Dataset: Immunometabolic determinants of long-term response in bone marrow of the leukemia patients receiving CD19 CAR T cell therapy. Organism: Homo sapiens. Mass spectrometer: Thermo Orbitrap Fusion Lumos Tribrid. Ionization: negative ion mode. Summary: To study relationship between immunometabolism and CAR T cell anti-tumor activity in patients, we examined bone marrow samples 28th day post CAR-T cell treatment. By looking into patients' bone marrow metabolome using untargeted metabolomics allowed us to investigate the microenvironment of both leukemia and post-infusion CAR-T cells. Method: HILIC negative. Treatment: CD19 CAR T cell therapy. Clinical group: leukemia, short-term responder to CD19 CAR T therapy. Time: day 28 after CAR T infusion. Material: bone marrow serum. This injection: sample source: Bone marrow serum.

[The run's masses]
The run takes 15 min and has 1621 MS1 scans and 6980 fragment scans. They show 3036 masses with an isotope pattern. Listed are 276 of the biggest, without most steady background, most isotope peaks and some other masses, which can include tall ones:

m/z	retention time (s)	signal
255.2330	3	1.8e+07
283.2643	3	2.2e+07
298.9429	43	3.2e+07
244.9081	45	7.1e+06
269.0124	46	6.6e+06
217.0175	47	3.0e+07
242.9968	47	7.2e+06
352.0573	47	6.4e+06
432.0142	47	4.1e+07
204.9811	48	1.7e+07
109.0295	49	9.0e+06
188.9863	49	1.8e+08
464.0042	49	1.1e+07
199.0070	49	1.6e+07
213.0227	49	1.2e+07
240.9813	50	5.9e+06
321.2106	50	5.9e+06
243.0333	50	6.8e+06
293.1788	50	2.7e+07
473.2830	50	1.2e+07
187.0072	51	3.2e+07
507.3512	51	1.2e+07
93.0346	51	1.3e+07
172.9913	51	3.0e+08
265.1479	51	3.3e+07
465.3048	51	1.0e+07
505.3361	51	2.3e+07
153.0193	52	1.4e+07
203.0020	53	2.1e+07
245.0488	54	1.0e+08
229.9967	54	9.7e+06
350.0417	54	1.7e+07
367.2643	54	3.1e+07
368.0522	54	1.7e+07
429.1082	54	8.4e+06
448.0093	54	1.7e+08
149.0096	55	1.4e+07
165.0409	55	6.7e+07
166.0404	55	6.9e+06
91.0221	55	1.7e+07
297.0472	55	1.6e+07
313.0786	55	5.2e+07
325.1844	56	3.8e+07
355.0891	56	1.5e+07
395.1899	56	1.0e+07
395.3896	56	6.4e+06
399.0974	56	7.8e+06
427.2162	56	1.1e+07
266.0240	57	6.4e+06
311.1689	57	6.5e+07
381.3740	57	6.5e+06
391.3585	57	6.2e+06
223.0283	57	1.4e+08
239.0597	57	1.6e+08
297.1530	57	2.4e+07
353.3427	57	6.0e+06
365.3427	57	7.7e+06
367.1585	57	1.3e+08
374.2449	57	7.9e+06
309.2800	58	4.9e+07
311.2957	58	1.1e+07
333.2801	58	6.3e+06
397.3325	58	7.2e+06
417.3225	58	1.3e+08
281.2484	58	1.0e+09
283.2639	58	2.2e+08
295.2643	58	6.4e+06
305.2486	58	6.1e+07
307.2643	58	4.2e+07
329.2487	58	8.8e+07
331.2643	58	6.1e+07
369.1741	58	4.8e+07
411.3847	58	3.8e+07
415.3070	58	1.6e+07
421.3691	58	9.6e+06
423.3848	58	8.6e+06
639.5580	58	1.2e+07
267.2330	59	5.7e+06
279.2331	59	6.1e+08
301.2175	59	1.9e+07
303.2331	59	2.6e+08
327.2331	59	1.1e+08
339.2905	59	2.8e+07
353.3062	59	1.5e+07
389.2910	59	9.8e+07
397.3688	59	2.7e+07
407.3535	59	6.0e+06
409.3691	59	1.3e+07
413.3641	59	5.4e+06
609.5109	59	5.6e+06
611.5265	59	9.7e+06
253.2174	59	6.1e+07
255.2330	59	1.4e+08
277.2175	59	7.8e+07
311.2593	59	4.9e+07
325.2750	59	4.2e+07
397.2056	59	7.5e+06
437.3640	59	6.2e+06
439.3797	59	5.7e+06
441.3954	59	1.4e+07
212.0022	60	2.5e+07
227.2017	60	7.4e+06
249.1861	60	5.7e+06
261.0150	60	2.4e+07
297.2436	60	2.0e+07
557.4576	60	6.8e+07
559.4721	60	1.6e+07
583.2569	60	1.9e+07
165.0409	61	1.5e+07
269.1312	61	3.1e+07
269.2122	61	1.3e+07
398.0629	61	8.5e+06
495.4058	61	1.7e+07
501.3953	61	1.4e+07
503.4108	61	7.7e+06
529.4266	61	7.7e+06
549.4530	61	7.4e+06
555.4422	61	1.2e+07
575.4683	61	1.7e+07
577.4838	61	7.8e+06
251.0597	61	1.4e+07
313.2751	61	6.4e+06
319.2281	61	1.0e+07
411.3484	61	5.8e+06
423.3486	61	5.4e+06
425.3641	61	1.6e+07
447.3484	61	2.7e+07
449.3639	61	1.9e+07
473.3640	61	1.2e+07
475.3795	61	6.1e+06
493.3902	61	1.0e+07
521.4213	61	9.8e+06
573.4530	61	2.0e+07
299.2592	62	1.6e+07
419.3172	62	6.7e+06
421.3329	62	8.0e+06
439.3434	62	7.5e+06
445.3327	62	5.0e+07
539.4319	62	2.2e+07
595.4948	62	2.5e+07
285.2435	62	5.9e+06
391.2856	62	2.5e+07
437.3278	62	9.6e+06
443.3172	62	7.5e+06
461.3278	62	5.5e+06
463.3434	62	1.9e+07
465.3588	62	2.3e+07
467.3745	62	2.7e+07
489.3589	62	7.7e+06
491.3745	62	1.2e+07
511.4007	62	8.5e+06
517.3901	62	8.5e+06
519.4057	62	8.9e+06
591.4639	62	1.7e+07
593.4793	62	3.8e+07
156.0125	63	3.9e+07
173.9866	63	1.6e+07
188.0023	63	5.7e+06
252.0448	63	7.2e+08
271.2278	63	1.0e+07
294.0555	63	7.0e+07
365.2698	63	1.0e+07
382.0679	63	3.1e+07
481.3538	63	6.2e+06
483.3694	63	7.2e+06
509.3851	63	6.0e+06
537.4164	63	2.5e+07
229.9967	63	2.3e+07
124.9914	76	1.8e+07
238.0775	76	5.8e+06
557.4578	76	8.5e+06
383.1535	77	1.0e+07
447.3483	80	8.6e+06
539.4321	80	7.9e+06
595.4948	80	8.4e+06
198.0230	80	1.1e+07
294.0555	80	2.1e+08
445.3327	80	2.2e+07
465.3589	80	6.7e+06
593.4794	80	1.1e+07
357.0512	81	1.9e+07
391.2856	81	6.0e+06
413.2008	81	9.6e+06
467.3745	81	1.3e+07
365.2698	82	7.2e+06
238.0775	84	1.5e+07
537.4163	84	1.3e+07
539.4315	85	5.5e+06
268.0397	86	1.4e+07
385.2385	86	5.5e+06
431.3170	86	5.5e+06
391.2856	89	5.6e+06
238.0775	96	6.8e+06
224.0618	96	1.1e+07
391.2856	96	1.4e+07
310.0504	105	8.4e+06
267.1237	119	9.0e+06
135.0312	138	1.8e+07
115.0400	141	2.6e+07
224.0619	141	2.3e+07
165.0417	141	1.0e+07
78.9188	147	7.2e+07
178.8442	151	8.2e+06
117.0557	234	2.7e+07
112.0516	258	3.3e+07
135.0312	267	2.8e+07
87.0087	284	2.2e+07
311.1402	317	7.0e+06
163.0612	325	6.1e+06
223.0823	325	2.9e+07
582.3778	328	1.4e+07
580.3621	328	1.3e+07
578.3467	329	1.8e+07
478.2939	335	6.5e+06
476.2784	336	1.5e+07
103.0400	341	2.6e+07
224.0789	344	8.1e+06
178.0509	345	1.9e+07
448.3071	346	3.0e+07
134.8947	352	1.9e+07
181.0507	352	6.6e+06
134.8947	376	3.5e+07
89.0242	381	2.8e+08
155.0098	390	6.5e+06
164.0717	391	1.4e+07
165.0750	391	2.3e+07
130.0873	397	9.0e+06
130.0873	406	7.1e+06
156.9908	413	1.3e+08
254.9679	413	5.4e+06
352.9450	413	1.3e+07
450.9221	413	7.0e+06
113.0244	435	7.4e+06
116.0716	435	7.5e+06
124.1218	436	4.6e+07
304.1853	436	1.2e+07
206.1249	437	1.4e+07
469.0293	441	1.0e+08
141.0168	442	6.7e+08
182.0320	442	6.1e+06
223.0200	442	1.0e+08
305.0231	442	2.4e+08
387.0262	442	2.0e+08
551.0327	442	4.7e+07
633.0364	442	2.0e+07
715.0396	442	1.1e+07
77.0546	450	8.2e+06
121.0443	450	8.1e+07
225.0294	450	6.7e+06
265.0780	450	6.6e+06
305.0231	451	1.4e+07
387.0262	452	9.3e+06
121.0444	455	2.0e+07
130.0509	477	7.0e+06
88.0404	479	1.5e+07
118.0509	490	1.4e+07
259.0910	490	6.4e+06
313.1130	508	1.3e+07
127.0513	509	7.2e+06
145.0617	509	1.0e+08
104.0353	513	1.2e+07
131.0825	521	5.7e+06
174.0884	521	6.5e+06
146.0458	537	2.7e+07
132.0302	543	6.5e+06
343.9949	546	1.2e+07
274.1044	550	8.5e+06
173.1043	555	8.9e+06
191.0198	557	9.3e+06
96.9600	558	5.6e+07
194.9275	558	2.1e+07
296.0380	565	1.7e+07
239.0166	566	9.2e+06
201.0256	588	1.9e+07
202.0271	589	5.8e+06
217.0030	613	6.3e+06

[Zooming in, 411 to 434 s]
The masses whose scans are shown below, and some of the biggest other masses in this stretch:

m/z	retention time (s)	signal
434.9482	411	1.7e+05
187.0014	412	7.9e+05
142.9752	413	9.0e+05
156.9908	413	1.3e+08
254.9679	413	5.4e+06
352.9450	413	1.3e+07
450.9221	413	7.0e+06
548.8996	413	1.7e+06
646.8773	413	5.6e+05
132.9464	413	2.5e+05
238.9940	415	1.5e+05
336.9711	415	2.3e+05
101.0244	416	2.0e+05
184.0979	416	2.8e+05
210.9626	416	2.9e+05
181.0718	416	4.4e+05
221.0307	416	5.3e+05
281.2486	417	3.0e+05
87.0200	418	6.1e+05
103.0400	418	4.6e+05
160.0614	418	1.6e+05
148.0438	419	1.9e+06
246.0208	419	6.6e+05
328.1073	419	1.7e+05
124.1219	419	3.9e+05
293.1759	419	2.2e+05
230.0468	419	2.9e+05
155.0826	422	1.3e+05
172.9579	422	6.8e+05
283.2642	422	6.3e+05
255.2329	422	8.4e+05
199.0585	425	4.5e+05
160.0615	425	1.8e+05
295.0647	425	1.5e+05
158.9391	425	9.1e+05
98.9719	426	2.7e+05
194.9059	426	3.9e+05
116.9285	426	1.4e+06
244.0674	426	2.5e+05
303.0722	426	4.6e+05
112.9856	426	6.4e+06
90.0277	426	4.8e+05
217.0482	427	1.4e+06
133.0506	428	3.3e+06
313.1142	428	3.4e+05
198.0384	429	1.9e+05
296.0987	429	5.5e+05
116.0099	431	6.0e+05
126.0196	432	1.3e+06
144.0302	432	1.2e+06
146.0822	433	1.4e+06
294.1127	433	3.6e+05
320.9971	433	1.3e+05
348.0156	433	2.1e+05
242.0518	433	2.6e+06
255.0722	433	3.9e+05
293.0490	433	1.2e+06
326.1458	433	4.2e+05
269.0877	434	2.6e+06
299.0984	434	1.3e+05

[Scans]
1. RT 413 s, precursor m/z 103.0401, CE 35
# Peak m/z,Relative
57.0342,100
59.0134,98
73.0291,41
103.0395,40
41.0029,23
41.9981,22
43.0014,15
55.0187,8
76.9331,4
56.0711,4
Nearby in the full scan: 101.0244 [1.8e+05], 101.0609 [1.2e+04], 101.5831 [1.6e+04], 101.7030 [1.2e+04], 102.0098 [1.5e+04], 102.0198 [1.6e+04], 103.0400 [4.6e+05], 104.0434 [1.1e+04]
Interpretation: The ion is C4H7O3-. Confidence 1.00.
Annotated peaks:
- m/z 41.0029 C2HO- loss of C2H6O2
- m/z 55.0187 C3H3O- loss of CH4O2
- m/z 57.0342 C3H5O- loss of CH2O2
- m/z 59.0134 C2H3O2- loss of C2H4O
- m/z 73.0291 C3H5O2- loss of CH2O
- m/z 103.0395 precursor

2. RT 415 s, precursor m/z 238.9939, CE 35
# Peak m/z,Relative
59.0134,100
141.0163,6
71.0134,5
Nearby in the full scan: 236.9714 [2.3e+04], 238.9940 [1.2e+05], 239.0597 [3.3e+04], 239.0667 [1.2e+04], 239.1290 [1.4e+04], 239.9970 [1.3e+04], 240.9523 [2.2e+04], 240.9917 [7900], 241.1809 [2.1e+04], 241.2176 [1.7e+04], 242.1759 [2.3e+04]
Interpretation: Probably not a sample metabolite as such: salt cluster ion, C4H9O8PNa-. Confidence 0.97.

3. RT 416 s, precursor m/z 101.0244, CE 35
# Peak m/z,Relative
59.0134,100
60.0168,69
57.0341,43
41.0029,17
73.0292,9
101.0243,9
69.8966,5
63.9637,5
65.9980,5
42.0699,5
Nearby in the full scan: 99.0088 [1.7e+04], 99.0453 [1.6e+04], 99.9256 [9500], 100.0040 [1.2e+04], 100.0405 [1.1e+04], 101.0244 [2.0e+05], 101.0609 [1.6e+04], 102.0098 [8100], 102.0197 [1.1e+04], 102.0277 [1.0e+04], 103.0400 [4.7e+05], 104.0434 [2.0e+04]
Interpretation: The ion is C4H5O3-. May be an in-source fragment. Confidence 1.00.
Annotated peaks:
- m/z 41.0029 C2HO- loss of C2H4O2
- m/z 57.0341 C3H5O- loss of CO2
- m/z 59.0134 C2H3O2- loss of C2H2O
- m/z 73.0292 C3H5O2- loss of CO
- m/z 101.0243 precursor

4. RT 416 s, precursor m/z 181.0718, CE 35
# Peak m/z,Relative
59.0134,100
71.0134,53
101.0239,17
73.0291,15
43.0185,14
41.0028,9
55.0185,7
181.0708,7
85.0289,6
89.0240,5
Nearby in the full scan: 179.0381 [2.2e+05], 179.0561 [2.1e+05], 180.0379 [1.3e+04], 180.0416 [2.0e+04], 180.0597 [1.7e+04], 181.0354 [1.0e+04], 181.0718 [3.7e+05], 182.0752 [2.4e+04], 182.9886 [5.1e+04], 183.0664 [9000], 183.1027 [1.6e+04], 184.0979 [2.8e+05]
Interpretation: [M-H]- of C6H14O6. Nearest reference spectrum Mannitol, OCC(O)C(O)C(O)C(O)CO; the fit is partial, so an isomer is as likely. Class: Organic oxygen compounds > Organooxygen compounds.
Annotated peaks:
- m/z 41.0028 C2HO-
- m/z 43.0185 C2H3O- loss of C4H10O5
- m/z 55.0185 C3H3O-
- m/z 59.0134 C2H3O2- loss of C4H10O4
- m/z 71.0134 C3H3O2-
- m/z 73.0291 C3H5O2- loss of C3H8O4
- m/z 85.0289 C4H5O2-
- m/z 89.0240 C3H5O3- loss of C3H8O3
- m/z 101.0239 C4H5O3-
- m/z 181.0708 precursor

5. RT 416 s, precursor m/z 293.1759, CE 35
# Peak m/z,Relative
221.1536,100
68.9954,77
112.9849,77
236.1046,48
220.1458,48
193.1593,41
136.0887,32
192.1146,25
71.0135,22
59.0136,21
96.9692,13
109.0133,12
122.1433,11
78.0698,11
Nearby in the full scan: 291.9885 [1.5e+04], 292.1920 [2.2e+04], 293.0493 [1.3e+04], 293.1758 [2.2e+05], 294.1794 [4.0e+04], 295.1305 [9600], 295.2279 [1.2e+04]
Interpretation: Likely formula C17H26O4 ([M-H]-, ion C17H25O4-). Confidence 0.95.
Annotated peaks:
- m/z 59.0136 C2H3O2-
- m/z 71.0135 C3H3O2-
- m/z 136.0887 C9H12O-•
- m/z 192.1146 C12H16O2-•
- m/z 193.1593 C13H21O- loss of C4H4O3
- m/z 220.1458 C14H20O2-•
- m/z 221.1536 C14H21O2- loss of C3H4O2
- m/z 236.1046 C13H16O4-•
Candidates for C17H26O4 [M-H]-, with the chance of each:
- CC(C)(C)C1=CC(O)(CCC(=O)O)C=C(C(C)(C)C)C1=O, p=0.15
- 2-(3,5-ditert-butyl-4-hydroxyphenoxy)propanoic acid, CC(Oc1cc(C(C)(C)C)c(O)c(C(C)(C)C)c1)C(=O)O, p=0.11
- other, p=0.74

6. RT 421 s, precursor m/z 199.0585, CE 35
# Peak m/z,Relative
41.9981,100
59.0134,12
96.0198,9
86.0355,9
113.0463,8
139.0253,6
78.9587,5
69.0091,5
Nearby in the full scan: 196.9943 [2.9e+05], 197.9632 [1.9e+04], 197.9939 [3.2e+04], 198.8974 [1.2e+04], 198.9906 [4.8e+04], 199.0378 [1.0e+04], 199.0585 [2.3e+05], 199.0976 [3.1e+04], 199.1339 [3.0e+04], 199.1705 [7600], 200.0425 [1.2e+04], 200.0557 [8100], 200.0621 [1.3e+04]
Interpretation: Tentative composition C5H7N6O3-. Confidence 0.85.
Annotated peaks:
- m/z 41.9981 CNO- loss of C4H7N5O2
- m/z 69.0091 C2HN2O- loss of C3H6N4O2
- m/z 96.0198 C3H2N3O- loss of C2H5N3O2
- m/z 139.0253 C4H3N4O2- loss of CH4N2O

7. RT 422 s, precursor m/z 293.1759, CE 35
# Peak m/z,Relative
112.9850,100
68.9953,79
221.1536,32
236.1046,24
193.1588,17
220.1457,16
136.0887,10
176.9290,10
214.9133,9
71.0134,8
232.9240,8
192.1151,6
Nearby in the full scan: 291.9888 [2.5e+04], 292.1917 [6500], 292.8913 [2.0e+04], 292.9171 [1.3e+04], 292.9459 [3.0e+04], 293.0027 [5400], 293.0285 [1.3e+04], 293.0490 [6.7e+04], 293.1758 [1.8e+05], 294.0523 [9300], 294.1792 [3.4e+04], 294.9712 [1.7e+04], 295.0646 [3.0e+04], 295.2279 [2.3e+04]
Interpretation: Likely formula C17H26O4 ([M-H]-, ion C17H25O4-). Some main peaks are unassigned, so the spectrum may be mixed.

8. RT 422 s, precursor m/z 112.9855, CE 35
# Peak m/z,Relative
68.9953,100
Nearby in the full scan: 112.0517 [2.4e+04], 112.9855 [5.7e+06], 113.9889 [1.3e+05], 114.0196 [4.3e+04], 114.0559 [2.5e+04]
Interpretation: Tentatively Trifluoroacetic acid, O=C(O)C(F)(F)F or a related isomer (C2HF3O2, [M-H]-). Confidence 0.52. Class: Carboxylic acids and derivatives.
Annotated peaks:
- m/z 68.9953 CF3- loss of CO2
Candidates for C2HF3O2 [M-H]-, with the chance of each:
- Trifluoroacetic acid, O=C(O)C(F)(F)F, p=0.49
- other, p=0.51

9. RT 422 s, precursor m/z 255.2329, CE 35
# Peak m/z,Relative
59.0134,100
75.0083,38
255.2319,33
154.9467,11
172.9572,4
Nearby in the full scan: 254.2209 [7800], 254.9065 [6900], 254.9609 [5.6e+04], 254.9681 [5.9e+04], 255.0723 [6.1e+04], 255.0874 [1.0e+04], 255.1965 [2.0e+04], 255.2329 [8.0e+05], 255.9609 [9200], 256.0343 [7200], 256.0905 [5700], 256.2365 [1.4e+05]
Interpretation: Likely formula C16H32O2 ([M-H]-, ion C16H31O2-). Confidence 0.71. Class: Fatty Acyls.
Annotated peaks:
- m/z 59.0134 C2H3O2- loss of C14H28
- m/z 255.2319 precursor

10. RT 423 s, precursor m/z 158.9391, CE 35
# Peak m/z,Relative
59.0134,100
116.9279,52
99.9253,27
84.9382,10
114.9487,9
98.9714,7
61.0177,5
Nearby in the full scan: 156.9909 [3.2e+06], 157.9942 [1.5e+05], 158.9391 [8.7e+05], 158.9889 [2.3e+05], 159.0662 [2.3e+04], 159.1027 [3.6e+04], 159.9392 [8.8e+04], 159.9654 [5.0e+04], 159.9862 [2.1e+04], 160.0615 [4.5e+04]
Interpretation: Reads as inorganic or metal-containing ion. A better scan would help confirm this. Confidence 0.78.

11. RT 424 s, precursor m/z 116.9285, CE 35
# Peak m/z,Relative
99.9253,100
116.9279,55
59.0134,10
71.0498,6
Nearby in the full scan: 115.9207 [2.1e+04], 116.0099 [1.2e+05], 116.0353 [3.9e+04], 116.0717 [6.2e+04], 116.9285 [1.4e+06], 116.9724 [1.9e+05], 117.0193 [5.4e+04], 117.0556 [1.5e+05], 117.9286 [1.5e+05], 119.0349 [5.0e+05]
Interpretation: Unassigned.

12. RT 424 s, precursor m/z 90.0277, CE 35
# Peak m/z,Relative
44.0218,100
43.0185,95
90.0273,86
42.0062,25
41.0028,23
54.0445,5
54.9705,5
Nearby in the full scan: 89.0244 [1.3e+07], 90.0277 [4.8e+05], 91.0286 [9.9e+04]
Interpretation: The ion is C3H5O3-. The selected precursor is its M+1 isotope peak.

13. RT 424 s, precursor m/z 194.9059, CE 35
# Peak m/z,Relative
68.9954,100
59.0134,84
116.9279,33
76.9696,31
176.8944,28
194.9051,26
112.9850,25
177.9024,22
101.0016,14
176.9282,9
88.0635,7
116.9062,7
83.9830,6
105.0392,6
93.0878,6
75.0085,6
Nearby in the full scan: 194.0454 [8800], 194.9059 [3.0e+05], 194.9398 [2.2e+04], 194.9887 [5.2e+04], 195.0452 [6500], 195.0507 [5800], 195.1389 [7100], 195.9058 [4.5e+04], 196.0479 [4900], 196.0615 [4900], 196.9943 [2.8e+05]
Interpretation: Precursor loses H2O to 176.8944.

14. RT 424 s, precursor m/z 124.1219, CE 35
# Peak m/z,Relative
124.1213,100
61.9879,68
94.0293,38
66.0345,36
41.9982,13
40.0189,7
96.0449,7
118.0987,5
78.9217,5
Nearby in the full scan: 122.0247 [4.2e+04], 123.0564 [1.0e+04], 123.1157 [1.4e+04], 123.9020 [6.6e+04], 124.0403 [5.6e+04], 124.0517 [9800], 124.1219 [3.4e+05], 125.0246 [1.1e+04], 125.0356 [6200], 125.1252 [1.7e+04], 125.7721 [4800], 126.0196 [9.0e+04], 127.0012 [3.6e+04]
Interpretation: Unassigned.

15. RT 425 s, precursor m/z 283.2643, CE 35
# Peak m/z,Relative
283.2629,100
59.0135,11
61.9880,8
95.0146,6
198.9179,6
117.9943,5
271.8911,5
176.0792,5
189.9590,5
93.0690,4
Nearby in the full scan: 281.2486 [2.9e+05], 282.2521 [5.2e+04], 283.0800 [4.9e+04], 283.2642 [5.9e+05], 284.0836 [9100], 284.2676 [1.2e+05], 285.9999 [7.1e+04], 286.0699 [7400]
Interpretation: The ion is C18H35O2-.

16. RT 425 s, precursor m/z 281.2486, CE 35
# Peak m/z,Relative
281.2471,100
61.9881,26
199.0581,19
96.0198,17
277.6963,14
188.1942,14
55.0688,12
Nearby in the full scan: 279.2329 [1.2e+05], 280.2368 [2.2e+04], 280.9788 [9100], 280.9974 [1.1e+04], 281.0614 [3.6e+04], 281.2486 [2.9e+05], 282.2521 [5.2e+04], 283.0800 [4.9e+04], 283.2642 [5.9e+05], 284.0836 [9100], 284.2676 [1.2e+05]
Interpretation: Tentative composition C18H33O2-. Some main peaks are unassigned, so the spectrum may be mixed.

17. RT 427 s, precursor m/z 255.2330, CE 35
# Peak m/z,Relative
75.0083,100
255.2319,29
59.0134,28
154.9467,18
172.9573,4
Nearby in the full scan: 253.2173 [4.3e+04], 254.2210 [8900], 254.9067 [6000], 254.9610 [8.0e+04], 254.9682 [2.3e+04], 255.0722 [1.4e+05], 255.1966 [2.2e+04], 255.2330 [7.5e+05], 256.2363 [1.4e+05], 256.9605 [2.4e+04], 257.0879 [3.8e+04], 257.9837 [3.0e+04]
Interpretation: Likely formula C16H32O2 ([M-H]-, ion C16H31O2-). Some main peaks are unassigned, so the spectrum may be mixed.

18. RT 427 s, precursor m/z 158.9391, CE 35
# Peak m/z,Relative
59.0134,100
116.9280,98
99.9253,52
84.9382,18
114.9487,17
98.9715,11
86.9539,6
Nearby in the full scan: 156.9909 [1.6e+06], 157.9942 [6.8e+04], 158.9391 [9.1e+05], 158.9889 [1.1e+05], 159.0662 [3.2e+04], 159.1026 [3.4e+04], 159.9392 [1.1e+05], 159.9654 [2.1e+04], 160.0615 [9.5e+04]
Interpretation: Reads as inorganic or metal-containing ion. Confidence 0.80.

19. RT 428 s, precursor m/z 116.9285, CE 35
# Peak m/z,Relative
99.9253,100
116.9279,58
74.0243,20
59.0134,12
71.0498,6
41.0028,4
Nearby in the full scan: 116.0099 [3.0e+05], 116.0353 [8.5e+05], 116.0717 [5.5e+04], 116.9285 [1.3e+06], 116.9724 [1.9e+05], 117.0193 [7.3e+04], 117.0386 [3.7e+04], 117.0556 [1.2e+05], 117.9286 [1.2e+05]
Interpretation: No confident match or formula.

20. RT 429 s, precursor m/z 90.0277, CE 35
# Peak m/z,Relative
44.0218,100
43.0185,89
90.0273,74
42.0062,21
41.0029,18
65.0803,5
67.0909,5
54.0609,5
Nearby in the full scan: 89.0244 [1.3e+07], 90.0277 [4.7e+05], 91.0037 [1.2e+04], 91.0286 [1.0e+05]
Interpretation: The ion is C3H5O3-. The selected precursor is its M+1 isotope peak.

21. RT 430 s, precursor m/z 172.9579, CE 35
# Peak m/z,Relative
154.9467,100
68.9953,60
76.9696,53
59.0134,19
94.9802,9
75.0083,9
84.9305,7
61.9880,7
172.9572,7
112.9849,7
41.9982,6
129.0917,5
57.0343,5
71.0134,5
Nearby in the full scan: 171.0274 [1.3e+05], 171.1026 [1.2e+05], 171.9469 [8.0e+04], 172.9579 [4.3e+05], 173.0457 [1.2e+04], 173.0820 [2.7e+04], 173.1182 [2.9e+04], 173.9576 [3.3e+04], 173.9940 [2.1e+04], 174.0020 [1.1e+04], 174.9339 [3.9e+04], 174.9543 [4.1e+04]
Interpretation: Reads as inorganic or metal-containing ion. Confidence 0.80.

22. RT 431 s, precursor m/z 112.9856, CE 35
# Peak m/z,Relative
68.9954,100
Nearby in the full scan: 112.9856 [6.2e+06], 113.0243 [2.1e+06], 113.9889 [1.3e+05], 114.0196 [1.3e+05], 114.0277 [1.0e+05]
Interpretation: Tentatively Trifluoroacetic acid, O=C(O)C(F)(F)F or a related isomer (C2HF3O2, [M-H]-). Confidence 0.52. Class: Carboxylic acids and derivatives.
Annotated peaks:
- m/z 68.9954 CF3- loss of CO2
Candidates for C2HF3O2 [M-H]-, with the chance of each:
- Trifluoroacetic acid, O=C(O)C(F)(F)F, p=0.49
- other, p=0.51

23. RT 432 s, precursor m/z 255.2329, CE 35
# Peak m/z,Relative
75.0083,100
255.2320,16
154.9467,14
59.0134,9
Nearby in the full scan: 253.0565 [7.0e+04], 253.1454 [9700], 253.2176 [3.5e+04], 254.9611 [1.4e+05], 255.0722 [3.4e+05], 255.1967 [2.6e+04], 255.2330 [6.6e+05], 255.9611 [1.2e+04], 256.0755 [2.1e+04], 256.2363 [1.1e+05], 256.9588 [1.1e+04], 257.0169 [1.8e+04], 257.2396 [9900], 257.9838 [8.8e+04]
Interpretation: Likely formula C16H32O2 ([M-H]-, ion C16H31O2-). Some main peaks are unassigned, so the spectrum may be mixed.

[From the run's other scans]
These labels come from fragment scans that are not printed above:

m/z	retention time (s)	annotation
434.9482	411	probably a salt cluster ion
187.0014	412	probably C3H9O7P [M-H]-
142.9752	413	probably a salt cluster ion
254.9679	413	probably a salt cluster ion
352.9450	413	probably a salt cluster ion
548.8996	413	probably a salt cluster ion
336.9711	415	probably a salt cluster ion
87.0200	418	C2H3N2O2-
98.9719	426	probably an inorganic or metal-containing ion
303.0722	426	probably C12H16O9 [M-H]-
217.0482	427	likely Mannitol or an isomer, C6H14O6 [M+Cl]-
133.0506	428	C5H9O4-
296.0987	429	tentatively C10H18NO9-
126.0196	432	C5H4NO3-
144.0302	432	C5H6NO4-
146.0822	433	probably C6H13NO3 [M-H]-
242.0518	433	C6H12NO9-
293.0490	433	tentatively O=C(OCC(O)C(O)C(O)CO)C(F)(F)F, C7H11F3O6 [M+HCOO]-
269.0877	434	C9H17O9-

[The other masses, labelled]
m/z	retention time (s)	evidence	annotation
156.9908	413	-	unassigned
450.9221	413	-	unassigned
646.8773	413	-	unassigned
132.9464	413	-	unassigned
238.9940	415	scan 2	probably a salt cluster ion
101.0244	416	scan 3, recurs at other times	C4H5O3- (perhaps background, or a peak's tail)
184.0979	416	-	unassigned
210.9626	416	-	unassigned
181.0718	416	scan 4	tentatively Mannitol or an isomer, C6H14O6 [M-H]-
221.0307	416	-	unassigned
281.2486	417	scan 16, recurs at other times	tentatively C18H33O2- (the spectrum may be mixed) (perhaps background, or a peak's tail)
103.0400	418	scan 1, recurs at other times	C4H7O3- (perhaps background, or a peak's tail)
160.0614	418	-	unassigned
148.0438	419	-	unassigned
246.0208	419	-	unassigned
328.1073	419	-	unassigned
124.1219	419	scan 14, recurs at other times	unassigned (perhaps background, or a peak's tail)
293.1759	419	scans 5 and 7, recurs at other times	probably C17H26O4 [M-H]- (perhaps background, or a peak's tail)
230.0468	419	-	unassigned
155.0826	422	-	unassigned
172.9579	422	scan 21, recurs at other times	probably an inorganic or metal-containing ion (perhaps background, or a peak's tail)
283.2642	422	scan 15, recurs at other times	probably C18H35O2- (perhaps background, or a peak's tail)
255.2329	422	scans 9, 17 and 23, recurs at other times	probably C16H32O2 [M-H]- (perhaps background, or a peak's tail)
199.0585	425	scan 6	tentatively C5H7N6O3-
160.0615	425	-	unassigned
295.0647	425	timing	probably [M+CF3COO]- of the molecule that gives 217.0482 (likely Mannitol or an isomer)
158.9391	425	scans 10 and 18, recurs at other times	probably an inorganic or metal-containing ion (perhaps background, or a peak's tail)
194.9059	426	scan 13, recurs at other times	unassigned (perhaps background, or a peak's tail)
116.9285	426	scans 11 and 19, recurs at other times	unassigned (perhaps background, or a peak's tail)
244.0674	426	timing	probably [M+NO3]- of the molecule that gives 217.0482 (likely Mannitol or an isomer)
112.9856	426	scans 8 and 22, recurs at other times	tentatively Trifluoroacetic acid or an isomer, C2HF3O2 [M-H]-, usually a lab contaminant (perhaps background, or a peak's tail)
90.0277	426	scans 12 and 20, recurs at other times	perhaps an isotope peak of C3H5O3- (perhaps background, or a peak's tail)
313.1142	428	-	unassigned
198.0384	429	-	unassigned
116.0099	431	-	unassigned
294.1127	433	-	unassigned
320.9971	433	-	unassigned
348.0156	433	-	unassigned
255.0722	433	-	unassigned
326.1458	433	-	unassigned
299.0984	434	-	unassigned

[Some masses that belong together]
- At 427 s, 3 masses probably come from one molecule, likely Mannitol or an isomer (C6H14O6): 217.0482 [M+Cl]-, 244.0674 [M+NO3]- and 295.0647 [M+CF3COO]-.